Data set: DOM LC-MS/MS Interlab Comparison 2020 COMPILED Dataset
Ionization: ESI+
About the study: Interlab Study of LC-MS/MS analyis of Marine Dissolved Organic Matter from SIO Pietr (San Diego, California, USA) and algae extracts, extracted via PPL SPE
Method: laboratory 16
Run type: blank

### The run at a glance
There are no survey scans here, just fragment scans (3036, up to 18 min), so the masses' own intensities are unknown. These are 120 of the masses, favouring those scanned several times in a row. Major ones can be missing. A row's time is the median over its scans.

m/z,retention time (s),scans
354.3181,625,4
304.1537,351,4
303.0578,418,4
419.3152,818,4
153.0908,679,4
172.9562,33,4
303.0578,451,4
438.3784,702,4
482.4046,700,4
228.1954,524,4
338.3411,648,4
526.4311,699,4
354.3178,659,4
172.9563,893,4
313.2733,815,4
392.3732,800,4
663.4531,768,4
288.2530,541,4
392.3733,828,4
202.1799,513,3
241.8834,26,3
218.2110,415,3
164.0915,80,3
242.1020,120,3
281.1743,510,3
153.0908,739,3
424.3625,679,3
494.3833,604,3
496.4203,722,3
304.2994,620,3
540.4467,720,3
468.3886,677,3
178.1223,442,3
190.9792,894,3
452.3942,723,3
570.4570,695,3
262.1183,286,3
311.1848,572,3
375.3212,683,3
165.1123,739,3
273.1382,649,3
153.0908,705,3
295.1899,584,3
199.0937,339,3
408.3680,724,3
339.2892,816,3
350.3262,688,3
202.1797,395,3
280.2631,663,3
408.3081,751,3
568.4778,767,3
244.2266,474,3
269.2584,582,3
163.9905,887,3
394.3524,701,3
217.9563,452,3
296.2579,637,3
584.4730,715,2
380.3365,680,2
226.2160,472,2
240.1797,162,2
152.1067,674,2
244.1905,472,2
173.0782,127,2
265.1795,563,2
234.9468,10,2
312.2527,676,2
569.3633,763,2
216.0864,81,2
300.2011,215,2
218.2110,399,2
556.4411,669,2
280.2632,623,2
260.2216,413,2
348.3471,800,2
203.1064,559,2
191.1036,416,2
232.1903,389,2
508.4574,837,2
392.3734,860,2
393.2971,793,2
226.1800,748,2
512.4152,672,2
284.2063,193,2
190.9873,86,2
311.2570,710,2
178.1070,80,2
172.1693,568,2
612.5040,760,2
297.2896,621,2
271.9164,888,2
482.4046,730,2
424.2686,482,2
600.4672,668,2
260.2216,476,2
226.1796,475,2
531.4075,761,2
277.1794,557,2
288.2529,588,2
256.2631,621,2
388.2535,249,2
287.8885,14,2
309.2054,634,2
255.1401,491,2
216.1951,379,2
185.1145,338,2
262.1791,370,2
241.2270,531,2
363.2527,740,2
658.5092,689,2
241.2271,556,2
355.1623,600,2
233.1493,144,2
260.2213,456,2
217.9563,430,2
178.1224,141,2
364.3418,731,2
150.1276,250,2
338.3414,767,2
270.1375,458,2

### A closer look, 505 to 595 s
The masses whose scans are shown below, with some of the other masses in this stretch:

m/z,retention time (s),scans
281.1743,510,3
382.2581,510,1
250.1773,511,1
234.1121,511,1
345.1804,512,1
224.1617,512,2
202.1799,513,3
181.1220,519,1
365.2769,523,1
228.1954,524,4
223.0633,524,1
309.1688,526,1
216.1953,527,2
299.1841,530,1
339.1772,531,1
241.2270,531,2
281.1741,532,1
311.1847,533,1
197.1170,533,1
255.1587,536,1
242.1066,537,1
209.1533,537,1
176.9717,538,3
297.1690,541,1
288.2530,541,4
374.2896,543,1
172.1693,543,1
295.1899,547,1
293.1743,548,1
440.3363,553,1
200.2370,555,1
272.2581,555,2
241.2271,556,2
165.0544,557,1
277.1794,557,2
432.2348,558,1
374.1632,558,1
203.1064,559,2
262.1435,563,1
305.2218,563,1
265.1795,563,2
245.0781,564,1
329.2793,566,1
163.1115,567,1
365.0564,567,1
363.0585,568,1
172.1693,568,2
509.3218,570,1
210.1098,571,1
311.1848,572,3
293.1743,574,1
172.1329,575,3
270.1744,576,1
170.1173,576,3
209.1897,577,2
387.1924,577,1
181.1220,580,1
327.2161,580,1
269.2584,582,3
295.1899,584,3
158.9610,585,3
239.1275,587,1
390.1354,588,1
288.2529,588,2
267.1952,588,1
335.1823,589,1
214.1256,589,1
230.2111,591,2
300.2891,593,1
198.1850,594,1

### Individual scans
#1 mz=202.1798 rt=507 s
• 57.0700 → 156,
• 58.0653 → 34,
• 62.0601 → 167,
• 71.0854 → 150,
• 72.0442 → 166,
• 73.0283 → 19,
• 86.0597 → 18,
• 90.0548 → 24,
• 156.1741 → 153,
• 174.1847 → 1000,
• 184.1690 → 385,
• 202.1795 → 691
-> Ion C11H24NO2+, likely [M+H]+ of C11H23NO2; structure open. Confidence 0.99. Likely class: Carboxylic acids and derivatives.
Candidates for C11H23NO2 [M+H]+, with the chance of each: CCCCCCCCN(C=O)CCO (in silico) 19%; not listed 81%
Peaks: 57.0700 C4H9+; 62.0601 C2H8NO+; 71.0854 C5H11+; 72.0442 C3H6NO+; 156.1741 C10H22N+ (CH2O2 lost); 174.1847 C10H24NO+ (CO lost); 184.1690 C11H22NO+ (H2O lost); 202.1795 C11H24NO2+ (precursor)

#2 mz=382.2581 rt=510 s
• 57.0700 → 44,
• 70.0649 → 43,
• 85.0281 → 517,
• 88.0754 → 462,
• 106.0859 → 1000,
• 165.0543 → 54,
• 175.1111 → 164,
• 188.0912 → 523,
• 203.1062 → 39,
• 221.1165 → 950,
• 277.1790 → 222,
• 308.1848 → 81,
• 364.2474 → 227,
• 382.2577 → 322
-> Ion C21H36NO5+, likely [M+H]+ of C21H35NO5; structure open. Confidence 0.92.
Peaks: 57.0700 C4H9+; 70.0649 C4H8N+; 85.0281 C4H5O2+; 88.0754 C4H10NO+; 106.0859 C4H12NO2+; 165.0543 C9H9O3+; 175.1111 C12H15O+; 188.0912 C8H14NO4+; 221.1165 C13H17O3+; 277.1790 C17H25O3+; 308.1848 C17H26NO4+ (C4H10O lost); 364.2474 C21H34NO4+ (H2O lost); 382.2577 C21H36NO5+ (precursor)

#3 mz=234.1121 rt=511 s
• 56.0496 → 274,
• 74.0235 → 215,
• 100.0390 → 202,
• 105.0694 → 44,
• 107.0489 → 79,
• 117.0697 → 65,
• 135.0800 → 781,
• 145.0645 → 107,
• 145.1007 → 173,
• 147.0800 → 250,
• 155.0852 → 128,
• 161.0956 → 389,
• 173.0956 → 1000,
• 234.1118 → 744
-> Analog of Metaxalone (Cc1cc(C)cc(OCC2CNC(=O)O2)c1); mass difference +12.0000, +C. Ion C13H16NO3+, neutral C13H15NO3. The link is tentative.
Peaks: 56.0496 C3H6N+; 74.0235 C2H4NO2+; 100.0390 C4H6NO2+; 105.0694 C8H9+; 107.0489 C7H7O+; 117.0697 C9H9+; 135.0800 C9H11O+ (C4H5NO2 lost); 145.0645 C10H9O+ (C3H7NO2 lost); 145.1007 C11H13+ (C2H3NO3 lost); 147.0800 C10H11O+ (C3H5NO2 lost); 155.0852 C12H11+ (CH5NO3 lost); 161.0956 C11H13O+ (C2H3NO2 lost); 173.0956 C12H13O+ (CH3NO2 lost); 234.1118 C13H16NO3+ (precursor)

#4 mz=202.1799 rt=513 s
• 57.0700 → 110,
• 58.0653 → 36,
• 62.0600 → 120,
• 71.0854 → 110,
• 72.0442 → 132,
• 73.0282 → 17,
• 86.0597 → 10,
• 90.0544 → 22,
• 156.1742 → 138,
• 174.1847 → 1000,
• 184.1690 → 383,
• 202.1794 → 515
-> Ion C11H24NO2+, likely [M+H]+ of C11H23NO2; structure open. Confidence 0.99.
Candidates for C11H23NO2 [M+H]+, with the chance of each: CCCCCCCCN(C=O)CCO (in silico) 19%; not listed 81%
Peaks: 57.0700 C4H9+; 62.0600 C2H8NO+; 71.0854 C5H11+; 72.0442 C3H6NO+; 156.1742 C10H22N+ (CH2O2 lost); 174.1847 C10H24NO+ (CO lost); 184.1690 C11H22NO+ (H2O lost); 202.1794 C11H24NO2+ (precursor)

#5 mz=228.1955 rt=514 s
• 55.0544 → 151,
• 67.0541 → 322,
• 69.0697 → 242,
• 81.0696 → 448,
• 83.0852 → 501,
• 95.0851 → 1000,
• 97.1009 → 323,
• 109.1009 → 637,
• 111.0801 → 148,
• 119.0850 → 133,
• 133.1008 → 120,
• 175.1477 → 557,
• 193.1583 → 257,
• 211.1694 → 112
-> Ion formula C13H26NO2+; adduct and structure open. Confidence 1.00.
Peaks: 55.0544 C4H7+; 67.0541 C5H7+; 69.0697 C5H9+; 81.0696 C6H9+; 83.0852 C6H11+; 95.0851 C7H11+; 97.1009 C7H13+; 109.1009 C8H13+; 111.0801 C7H11O+; 119.0850 C9H11+; 133.1008 C10H13+; 175.1477 C13H19+ (2 H2O + NH3 lost); 193.1583 C13H21O+ (H2O + NH3 lost); 211.1694 C13H23O2+ (NH3 lost)

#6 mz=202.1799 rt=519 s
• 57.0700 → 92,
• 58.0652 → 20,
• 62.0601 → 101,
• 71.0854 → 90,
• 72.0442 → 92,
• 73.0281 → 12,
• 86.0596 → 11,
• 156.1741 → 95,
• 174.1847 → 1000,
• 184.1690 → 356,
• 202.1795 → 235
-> Ion C11H24NO2+, likely [M+H]+ of C11H23NO2; structure open. Confidence 0.99.
Candidates for C11H23NO2 [M+H]+, with the chance of each: CCCCCCCCN(C=O)CCO (in silico) 19%; not listed 81%
Peaks: 57.0700 C4H9+; 62.0601 C2H8NO+; 71.0854 C5H11+; 72.0442 C3H6NO+; 156.1741 C10H22N+ (CH2O2 lost); 174.1847 C10H24NO+ (CO lost); 184.1690 C11H22NO+ (H2O lost); 202.1795 C11H24NO2+ (precursor)

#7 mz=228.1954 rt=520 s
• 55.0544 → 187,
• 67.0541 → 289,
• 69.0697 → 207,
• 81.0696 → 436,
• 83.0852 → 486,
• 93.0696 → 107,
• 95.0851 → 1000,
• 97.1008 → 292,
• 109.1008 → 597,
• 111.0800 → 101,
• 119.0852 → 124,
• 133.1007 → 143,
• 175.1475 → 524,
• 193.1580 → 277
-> Ion formula C13H26NO2+; adduct and structure open. Confidence 1.00.
Peaks: 55.0544 C4H7+; 67.0541 C5H7+; 69.0697 C5H9+; 81.0696 C6H9+; 83.0852 C6H11+; 93.0696 C7H9+; 95.0851 C7H11+; 97.1008 C7H13+; 109.1008 C8H13+; 111.0800 C7H11O+; 119.0852 C9H11+; 133.1007 C10H13+; 175.1475 C13H19+ (2 H2O + NH3 lost); 193.1580 C13H21O+ (H2O + NH3 lost)

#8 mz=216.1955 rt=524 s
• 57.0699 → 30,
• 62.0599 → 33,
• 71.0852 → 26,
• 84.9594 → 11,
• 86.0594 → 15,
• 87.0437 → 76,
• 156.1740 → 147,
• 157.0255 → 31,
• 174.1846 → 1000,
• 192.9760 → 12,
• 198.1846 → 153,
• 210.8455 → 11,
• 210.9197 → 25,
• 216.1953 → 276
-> Ion C12H26NO2+, likely [M+H]+ of C12H25NO2; structure open. Confidence 0.99.
Candidates for C12H25NO2 [M+H]+, with the chance of each: CCCCCCCCN(CCO)C(C)=O (in silico) 20%; not listed 80%
Peaks: 87.0437 C4H7O2+; 156.1740 C10H22N+ (C2H4O2 lost); 174.1846 C10H24NO+ (C2H2O lost); 198.1846 C12H24NO+ (H2O lost); 216.1953 C12H26NO2+ (precursor)

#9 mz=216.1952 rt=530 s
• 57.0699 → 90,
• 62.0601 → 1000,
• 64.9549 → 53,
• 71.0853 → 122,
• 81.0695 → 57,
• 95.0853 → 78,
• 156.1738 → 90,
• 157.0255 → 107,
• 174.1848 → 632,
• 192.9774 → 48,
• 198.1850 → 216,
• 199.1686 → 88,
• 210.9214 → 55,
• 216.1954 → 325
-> Ion formula C12H26NO2+; adduct and structure open. Confidence 1.00.
Peaks: 57.0699 C4H9+; 62.0601 C2H8NO+; 71.0853 C5H11+; 81.0695 C6H9+; 95.0853 C7H11+; 156.1738 C10H22N+ (C2H4O2 lost); 174.1848 C10H24NO+ (C2H2O lost); 198.1850 C12H24NO+ (H2O lost); 199.1686 C12H23O2+ (NH3 lost); 216.1954 C12H26NO2+ (precursor)

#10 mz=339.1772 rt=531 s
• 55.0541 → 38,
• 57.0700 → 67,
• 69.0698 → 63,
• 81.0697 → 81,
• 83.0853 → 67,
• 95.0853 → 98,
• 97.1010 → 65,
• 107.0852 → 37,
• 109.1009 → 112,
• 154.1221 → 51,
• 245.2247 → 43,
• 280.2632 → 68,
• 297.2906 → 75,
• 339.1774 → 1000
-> Best ion formula, uncertain: C16H28NaO6+. Another ion of the same compound would help confirm this. Confidence 0.72.
Peaks: 55.0541 C4H7+; 57.0700 C4H9+; 69.0698 C5H9+; 81.0697 C6H9+; 83.0853 C6H11+; 95.0853 C7H11+; 97.1010 C7H13+; 107.0852 C8H11+; 109.1009 C8H13+; 339.1774 C16H28NaO6+ (precursor)

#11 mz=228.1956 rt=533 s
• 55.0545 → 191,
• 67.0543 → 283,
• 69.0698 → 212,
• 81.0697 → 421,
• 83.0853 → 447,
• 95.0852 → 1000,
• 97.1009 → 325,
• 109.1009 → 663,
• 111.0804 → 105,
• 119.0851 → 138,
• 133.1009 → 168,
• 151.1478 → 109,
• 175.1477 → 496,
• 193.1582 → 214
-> Ion formula C13H26NO2+; adduct and structure open. Confidence 1.00.
Peaks: 55.0545 C4H7+; 67.0543 C5H7+; 69.0698 C5H9+; 81.0697 C6H9+; 83.0853 C6H11+; 95.0852 C7H11+; 97.1009 C7H13+; 109.1009 C8H13+; 111.0804 C7H11O+; 119.0851 C9H11+; 133.1009 C10H13+; 151.1478 C11H19+ (C2H7NO2 lost); 175.1477 C13H19+ (2 H2O + NH3 lost); 193.1582 C13H21O+ (H2O + NH3 lost)

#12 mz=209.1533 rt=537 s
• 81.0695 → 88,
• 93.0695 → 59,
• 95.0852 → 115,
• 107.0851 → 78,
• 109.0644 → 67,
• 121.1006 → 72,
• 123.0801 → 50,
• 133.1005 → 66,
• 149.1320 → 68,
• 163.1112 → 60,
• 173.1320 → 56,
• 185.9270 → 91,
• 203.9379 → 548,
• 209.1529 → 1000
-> Ion formula C13H21O2+; adduct and structure open. Confidence 1.00.
Peaks: 81.0695 C6H9+; 93.0695 C7H9+; 95.0852 C7H11+; 107.0851 C8H11+; 109.0644 C7H9O+; 121.1006 C9H13+ (C4H8O2 lost); 123.0801 C8H11O+ (C5H10O lost); 133.1005 C10H13+ (C3H8O2 lost); 149.1320 C11H17+ (C2H4O2 lost); 163.1112 C11H15O+ (C2H6O lost); 173.1320 C13H17+ (2 H2O lost); 209.1529 C13H21O2+ (precursor)

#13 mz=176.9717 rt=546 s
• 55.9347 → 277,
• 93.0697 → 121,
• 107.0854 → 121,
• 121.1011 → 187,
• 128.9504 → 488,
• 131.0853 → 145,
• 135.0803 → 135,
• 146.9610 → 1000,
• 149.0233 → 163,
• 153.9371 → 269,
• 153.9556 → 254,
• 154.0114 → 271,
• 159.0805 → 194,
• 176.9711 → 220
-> Likely inorganic or metal-containing ion. Confidence 0.80.

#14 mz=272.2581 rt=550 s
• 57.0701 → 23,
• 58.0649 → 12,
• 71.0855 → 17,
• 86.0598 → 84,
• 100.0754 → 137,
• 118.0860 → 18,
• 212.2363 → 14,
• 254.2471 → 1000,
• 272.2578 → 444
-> Ion C16H34NO2+, likely [M+H]+ of C16H33NO2; structure open. Confidence 0.81.
Candidates for C16H33NO2 [M+H]+, with the chance of each: CCCCCCCCCCCCN1CCOC(O)C1 (in silico) 11%; not listed 89%
Peaks: 86.0598 C4H8NO+; 100.0754 C5H10NO+; 254.2471 C16H32NO+ (H2O lost); 272.2578 C16H34NO2+ (precursor)

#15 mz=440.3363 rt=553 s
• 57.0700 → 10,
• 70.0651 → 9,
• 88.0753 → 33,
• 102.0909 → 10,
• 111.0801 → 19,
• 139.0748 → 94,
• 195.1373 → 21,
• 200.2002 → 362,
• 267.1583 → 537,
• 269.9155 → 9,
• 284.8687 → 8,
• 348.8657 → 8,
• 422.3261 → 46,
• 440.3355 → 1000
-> Ion formula C25H46NO5+; adduct and structure open. Confidence 0.95.
Peaks: 88.0753 C4H10NO+; 139.0748 C8H11O2+; 200.2002 C12H26NO+; 267.1583 C15H23O4+; 422.3261 C25H44NO4+ (H2O lost); 440.3355 C25H46NO5+ (precursor)

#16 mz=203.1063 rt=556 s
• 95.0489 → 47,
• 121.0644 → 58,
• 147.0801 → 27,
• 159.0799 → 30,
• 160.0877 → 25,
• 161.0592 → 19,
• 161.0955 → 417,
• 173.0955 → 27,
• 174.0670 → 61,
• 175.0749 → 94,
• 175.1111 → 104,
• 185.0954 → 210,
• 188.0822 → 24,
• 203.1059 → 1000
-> Ion formula C13H15O2+; adduct and structure open. Confidence 0.97.
Peaks: 95.0489 C6H7O+; 121.0644 C8H9O+ (C5H6O lost); 147.0801 C10H11O+ (C3H4O lost); 159.0799 C11H11O+ (C2H4O lost); 161.0592 C10H9O2+ (C3H6 lost); 161.0955 C11H13O+ (C2H2O lost); 173.0955 C12H13O+ (CH2O lost); 174.0670 C11H10O2+•; 175.0749 C11H11O2+ (C2H4 lost); 175.1111 C12H15O+ (CO lost); 185.0954 C13H13O+ (H2O lost); 203.1059 C13H15O2+ (precursor)

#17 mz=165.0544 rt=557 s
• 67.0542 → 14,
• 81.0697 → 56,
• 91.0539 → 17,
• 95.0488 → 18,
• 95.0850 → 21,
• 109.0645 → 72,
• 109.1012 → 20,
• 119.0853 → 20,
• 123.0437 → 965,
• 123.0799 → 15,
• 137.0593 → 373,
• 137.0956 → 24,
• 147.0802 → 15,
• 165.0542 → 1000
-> Ion formula C9H9O3+; adduct and structure open. Confidence 1.00.
Peaks: 81.0697 C6H9+ (C3O3 lost); 109.0645 C7H9O+ (C2O2 lost); 123.0437 C7H7O2+ (C2H2O lost); 137.0593 C8H9O2+ (CO lost); 165.0542 C9H9O3+ (precursor)

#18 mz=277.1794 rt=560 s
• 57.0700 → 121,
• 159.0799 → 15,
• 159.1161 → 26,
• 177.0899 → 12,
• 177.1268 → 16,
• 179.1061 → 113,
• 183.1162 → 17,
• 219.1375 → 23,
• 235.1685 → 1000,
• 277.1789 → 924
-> Ion formula C17H25O3+; adduct and structure open. Confidence 0.99.
Peaks: 57.0700 C4H9+; 179.1061 C11H15O2+ (C6H10O lost); 235.1685 C15H23O2+ (C2H2O lost); 277.1789 C17H25O3+ (precursor)

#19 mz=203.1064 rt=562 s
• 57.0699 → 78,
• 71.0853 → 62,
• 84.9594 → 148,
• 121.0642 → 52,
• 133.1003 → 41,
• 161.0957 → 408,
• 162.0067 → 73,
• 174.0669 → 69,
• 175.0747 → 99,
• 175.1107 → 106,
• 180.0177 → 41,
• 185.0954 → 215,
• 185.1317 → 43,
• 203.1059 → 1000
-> Ion formula C13H15O2+; adduct and structure open. Confidence 0.97.
Peaks: 57.0699 C4H9+; 71.0853 C5H11+; 121.0642 C8H9O+ (C5H6O lost); 133.1003 C10H13+ (C3H2O2 lost); 161.0957 C11H13O+ (C2H2O lost); 174.0669 C11H10O2+•; 175.0747 C11H11O2+ (C2H4 lost); 175.1107 C12H15O+ (CO lost); 185.0954 C13H13O+ (H2O lost); 203.1059 C13H15O2+ (precursor)

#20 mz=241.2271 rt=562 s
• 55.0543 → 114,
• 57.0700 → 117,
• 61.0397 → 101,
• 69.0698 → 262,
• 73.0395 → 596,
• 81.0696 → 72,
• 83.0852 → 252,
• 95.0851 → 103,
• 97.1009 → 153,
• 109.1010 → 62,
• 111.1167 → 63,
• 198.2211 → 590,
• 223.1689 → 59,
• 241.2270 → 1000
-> Ion C14H29N2O+, likely [M+H]+ of C14H28N2O; structure open. Confidence 0.86.
Candidates for C14H28N2O [M+H]+, with the chance of each: 5,5-dipentyl-1,3-diazinan-2-one, CCCCCC1(CCCCC)CNC(=O)NC1 8%; 4-undecylimidazolidin-2-one, CCCCCCCCCCCC1CNC(=O)N1 8%; not listed 84%
Peaks: 55.0543 C4H7+; 57.0700 C4H9+; 69.0698 C5H9+; 73.0395 C2H5N2O+; 81.0696 C6H9+; 83.0852 C6H11+; 95.0851 C7H11+; 97.1009 C7H13+; 109.1010 C8H13+; 111.1167 C8H15+; 198.2211 C13H28N+ (HNCO lost); 241.2270 C14H29N2O+ (precursor)

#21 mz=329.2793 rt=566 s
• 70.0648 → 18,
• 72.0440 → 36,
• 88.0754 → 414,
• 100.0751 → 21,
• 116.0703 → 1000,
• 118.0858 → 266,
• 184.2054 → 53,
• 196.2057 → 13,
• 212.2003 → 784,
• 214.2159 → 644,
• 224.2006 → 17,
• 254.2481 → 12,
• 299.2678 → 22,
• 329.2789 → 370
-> Ion formula C18H37N2O3+; adduct and structure open. Confidence 0.96.
Peaks: 88.0754 C4H10NO+; 116.0703 C5H10NO2+; 118.0858 C5H12NO2+; 184.2054 C12H26N+; 212.2003 C13H26NO+; 214.2159 C13H28NO+; 329.2789 C18H37N2O3+ (precursor)

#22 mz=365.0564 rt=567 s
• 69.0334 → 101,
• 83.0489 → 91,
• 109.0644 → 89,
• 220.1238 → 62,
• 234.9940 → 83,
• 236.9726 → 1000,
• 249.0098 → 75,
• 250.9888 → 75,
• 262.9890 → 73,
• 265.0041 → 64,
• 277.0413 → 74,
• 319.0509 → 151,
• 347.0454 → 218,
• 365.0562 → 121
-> Mass differences fit H2O to 347.0454, CH2O2 to 319.0509. Ranked ion formulas (unconfirmed): C16H15Cl2N4O2+ 0.49; C21H14ClO4+ 0.49.

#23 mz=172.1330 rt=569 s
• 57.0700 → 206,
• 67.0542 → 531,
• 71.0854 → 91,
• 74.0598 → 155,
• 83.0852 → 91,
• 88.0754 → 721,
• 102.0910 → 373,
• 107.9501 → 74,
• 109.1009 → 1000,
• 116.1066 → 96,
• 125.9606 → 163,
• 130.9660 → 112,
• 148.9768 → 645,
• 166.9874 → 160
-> Ion formula C9H18NO2+; adduct and structure open. Confidence 1.00.
Peaks: 57.0700 C4H9+; 67.0542 C5H7+; 71.0854 C5H11+; 83.0852 C6H11+ (C3H7NO2 lost); 109.1009 C8H13+ (CH5NO2 lost)

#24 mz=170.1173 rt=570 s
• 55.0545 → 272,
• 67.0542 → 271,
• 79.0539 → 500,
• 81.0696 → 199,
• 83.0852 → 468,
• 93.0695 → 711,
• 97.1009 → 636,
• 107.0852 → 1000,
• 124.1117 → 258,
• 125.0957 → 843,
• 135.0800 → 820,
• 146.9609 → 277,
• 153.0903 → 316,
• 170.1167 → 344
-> Ion formula C9H16NO2+; adduct and structure open. Confidence 1.00.
Peaks: 55.0545 C4H7+; 67.0542 C5H7+; 79.0539 C6H7+ (C3H9NO2 lost); 81.0696 C6H9+ (C3H7NO2 lost); 83.0852 C6H11+ (C3H5NO2 lost); 93.0695 C7H9+ (C2H7NO2 lost); 97.1009 C7H13+ (C2H3NO2 lost); 107.0852 C8H11+ (CH5NO2 lost); 124.1117 C8H14N+ (CH2O2 lost); 125.0957 C8H13O+ (CH3NO lost); 135.0800 C9H11O+ (H2O + NH3 lost); 153.0903 C9H13O2+ (NH3 lost); 170.1167 C9H16NO2+ (precursor)

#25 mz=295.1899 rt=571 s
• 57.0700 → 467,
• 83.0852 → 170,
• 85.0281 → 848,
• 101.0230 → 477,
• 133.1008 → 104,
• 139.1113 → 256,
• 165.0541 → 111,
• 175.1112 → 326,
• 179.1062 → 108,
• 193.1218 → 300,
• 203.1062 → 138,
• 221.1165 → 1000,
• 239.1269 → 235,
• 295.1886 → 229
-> Ion C17H27O4+, likely [M+H]+ of C17H26O4; structure open. Confidence 0.88.
Peaks: 57.0700 C4H9+; 83.0852 C6H11+; 85.0281 C4H5O2+; 101.0230 C4H5O3+; 133.1008 C10H13+; 139.1113 C9H15O+; 165.0541 C9H9O3+; 175.1112 C12H15O+; 179.1062 C11H15O2+; 193.1218 C12H17O2+; 221.1165 C13H17O3+ (C4H10O lost); 239.1269 C13H19O4+ (C4H8 lost); 295.1886 C17H27O4+ (precursor)

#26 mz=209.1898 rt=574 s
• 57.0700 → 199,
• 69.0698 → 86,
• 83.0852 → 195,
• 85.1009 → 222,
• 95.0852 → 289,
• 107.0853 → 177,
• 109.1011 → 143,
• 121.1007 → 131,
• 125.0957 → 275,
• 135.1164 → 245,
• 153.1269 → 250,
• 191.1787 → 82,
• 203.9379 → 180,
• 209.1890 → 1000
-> Ion formula C14H25O+; adduct and structure open. Confidence 1.00.
Peaks: 57.0700 C4H9+; 69.0698 C5H9+; 83.0852 C6H11+; 85.1009 C6H13+; 95.0852 C7H11+; 107.0853 C8H11+; 109.1011 C8H13+; 121.1007 C9H13+ (C5H12O lost); 125.0957 C8H13O+ (C6H12 lost); 135.1164 C10H15+ (C4H10O lost); 153.1269 C10H17O+ (C4H8 lost); 191.1787 C14H23+ (H2O lost); 209.1890 C14H25O+ (precursor)

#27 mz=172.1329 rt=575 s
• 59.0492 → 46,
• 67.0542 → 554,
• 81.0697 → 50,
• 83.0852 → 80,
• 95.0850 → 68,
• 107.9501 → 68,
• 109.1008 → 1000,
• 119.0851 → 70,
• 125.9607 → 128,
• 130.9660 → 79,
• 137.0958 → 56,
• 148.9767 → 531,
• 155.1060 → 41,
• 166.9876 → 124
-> Ion C9H18NO2+, likely [M+NH4]+ of C9H14O2; structure open. Confidence 0.91.
Peaks: 59.0492 C3H7O+; 67.0542 C5H7+; 81.0697 C6H9+ (C3H9NO2 lost); 83.0852 C6H11+ (C3H7NO2 lost); 95.0850 C7H11+ (C2H7NO2 lost); 109.1008 C8H13+ (CH5NO2 lost); 119.0851 C9H11+ (2 H2O + NH3 lost); 137.0958 C9H13O+ (H2O + NH3 lost); 155.1060 C9H15O2+ (NH3 lost)

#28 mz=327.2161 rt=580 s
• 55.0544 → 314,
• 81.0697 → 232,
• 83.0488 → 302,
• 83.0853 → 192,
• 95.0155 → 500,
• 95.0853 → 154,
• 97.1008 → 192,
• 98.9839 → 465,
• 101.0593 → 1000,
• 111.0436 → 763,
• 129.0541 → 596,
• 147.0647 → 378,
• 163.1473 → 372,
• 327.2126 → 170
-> Best ion formula, uncertain: C18H31O5+. Confidence 0.85.
Peaks: 55.0544 C4H7+; 81.0697 C6H9+; 83.0488 C5H7O+; 83.0853 C6H11+; 95.0853 C7H11+; 97.1008 C7H13+; 101.0593 C5H9O2+; 111.0436 C6H7O2+; 129.0541 C6H9O3+; 147.0647 C6H11O4+; 163.1473 C12H19+; 327.2126 C18H31O5+ (precursor)

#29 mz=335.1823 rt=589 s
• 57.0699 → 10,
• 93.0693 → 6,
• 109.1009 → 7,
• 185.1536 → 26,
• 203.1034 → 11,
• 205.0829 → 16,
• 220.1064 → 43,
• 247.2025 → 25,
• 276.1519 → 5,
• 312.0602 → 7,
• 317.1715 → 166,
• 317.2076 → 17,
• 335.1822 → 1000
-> Ion C17H28NaO5+, likely [M+Na]+ of C17H28O5; structure open. Confidence 0.99.
Peaks: 57.0699 C4H9+; 109.1009 C8H13+; 185.1536 C11H21O2+; 203.1034 C11H16NaO2+; 205.0829 C10H14NaO3+; 247.2025 C15H28NaO+ (C2O4 lost); 317.1715 C17H26NaO4+ (H2O lost); 335.1822 C17H28NaO5+ (precursor)

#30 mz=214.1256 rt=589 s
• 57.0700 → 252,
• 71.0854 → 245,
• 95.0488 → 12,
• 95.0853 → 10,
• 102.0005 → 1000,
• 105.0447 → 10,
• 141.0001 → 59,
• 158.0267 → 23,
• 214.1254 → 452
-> Ion formula C11H20NOS+; adduct and structure open. Confidence 1.00.
Peaks: 57.0700 C4H9+; 71.0854 C5H11+; 102.0005 C3H4NOS+; 214.1254 C11H20NOS+ (precursor)

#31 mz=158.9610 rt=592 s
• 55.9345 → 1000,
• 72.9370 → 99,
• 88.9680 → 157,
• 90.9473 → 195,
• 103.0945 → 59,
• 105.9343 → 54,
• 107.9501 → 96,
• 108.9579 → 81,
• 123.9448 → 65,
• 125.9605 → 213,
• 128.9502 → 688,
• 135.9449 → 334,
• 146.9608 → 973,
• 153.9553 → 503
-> Likely inorganic or metal-containing ion. Confidence 0.80.

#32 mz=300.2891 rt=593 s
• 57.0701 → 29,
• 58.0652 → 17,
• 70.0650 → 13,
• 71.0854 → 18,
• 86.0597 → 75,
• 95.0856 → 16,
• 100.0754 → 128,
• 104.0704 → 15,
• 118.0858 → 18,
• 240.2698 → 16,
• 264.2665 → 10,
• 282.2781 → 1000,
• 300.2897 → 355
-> A weak lead: SPB 18:1;O2, C18H37NO2, [M+H]+. Confidence 0.59.
Peaks: 86.0597 C4H8NO+; 100.0754 C5H10NO+; 282.2781 C18H36NO+ (H2O lost); 300.2897 C18H38NO2+ (precursor)

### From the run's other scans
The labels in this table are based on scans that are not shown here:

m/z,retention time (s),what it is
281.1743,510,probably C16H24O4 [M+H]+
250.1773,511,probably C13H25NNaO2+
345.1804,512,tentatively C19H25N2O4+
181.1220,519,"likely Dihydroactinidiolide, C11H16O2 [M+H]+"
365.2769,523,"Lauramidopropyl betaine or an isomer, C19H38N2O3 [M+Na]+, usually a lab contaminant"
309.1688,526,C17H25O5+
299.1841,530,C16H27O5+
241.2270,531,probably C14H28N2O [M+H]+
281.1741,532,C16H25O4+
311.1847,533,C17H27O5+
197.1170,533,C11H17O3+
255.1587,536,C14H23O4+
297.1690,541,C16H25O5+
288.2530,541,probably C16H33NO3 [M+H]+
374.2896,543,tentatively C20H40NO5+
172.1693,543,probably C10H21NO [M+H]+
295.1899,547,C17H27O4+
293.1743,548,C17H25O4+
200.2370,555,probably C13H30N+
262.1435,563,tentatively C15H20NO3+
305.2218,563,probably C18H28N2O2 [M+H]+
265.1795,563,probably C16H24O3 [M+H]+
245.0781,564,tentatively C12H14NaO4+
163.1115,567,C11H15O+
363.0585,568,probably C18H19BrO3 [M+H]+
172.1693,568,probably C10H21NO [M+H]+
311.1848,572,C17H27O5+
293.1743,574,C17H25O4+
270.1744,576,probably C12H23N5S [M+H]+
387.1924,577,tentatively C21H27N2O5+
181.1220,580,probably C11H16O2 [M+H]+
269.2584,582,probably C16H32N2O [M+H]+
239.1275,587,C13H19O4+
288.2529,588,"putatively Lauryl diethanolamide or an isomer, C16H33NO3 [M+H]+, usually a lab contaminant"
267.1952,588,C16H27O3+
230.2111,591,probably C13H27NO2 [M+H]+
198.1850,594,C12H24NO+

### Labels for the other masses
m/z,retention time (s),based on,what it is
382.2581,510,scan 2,probably C21H35NO5 [M+H]+
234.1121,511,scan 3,C13H16NO3+
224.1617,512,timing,probably [M+Na]+ of the molecule that gives 202.1799 (C11H23NO2)
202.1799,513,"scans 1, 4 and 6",probably C11H23NO2 [M+H]+
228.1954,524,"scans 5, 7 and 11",C13H26NO2+
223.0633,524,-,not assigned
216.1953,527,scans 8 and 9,probably C12H25NO2 [M+H]+
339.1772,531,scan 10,tentatively C16H28NaO6+
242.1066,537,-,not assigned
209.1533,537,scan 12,C13H21O2+
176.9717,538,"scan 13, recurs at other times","probably an inorganic or metal-containing ion (perhaps background, or a peak's tail)"
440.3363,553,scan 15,C25H46NO5+
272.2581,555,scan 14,probably C16H33NO2 [M+H]+
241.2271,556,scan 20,probably C14H28N2O [M+H]+
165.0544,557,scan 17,C9H9O3+
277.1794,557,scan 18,C17H25O3+
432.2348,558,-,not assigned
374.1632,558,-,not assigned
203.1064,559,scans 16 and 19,C13H15O2+
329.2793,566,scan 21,C18H37N2O3+
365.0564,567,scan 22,not assigned
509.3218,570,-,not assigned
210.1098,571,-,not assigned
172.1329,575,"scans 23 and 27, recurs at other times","probably C9H14O2 [M+NH4]+ (perhaps background, or a peak's tail)"
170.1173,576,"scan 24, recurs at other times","C9H16NO2+ (perhaps background, or a peak's tail)"
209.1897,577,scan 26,C14H25O+
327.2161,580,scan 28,tentatively C18H31O5+
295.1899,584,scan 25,probably C17H26O4 [M+H]+
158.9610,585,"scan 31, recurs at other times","probably an inorganic or metal-containing ion (perhaps background, or a peak's tail)"
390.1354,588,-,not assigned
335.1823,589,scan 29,probably C17H28O5 [M+Na]+
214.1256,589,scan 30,C11H20NOS+
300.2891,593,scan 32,"tentatively SPB 18:1;O2, C18H37NO2 [M+H]+"

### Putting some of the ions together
- At 513 s, 2 masses probably come from one molecule, C11H23NO2: 202.1799 [M+H]+ and 224.1617 [M+Na]+.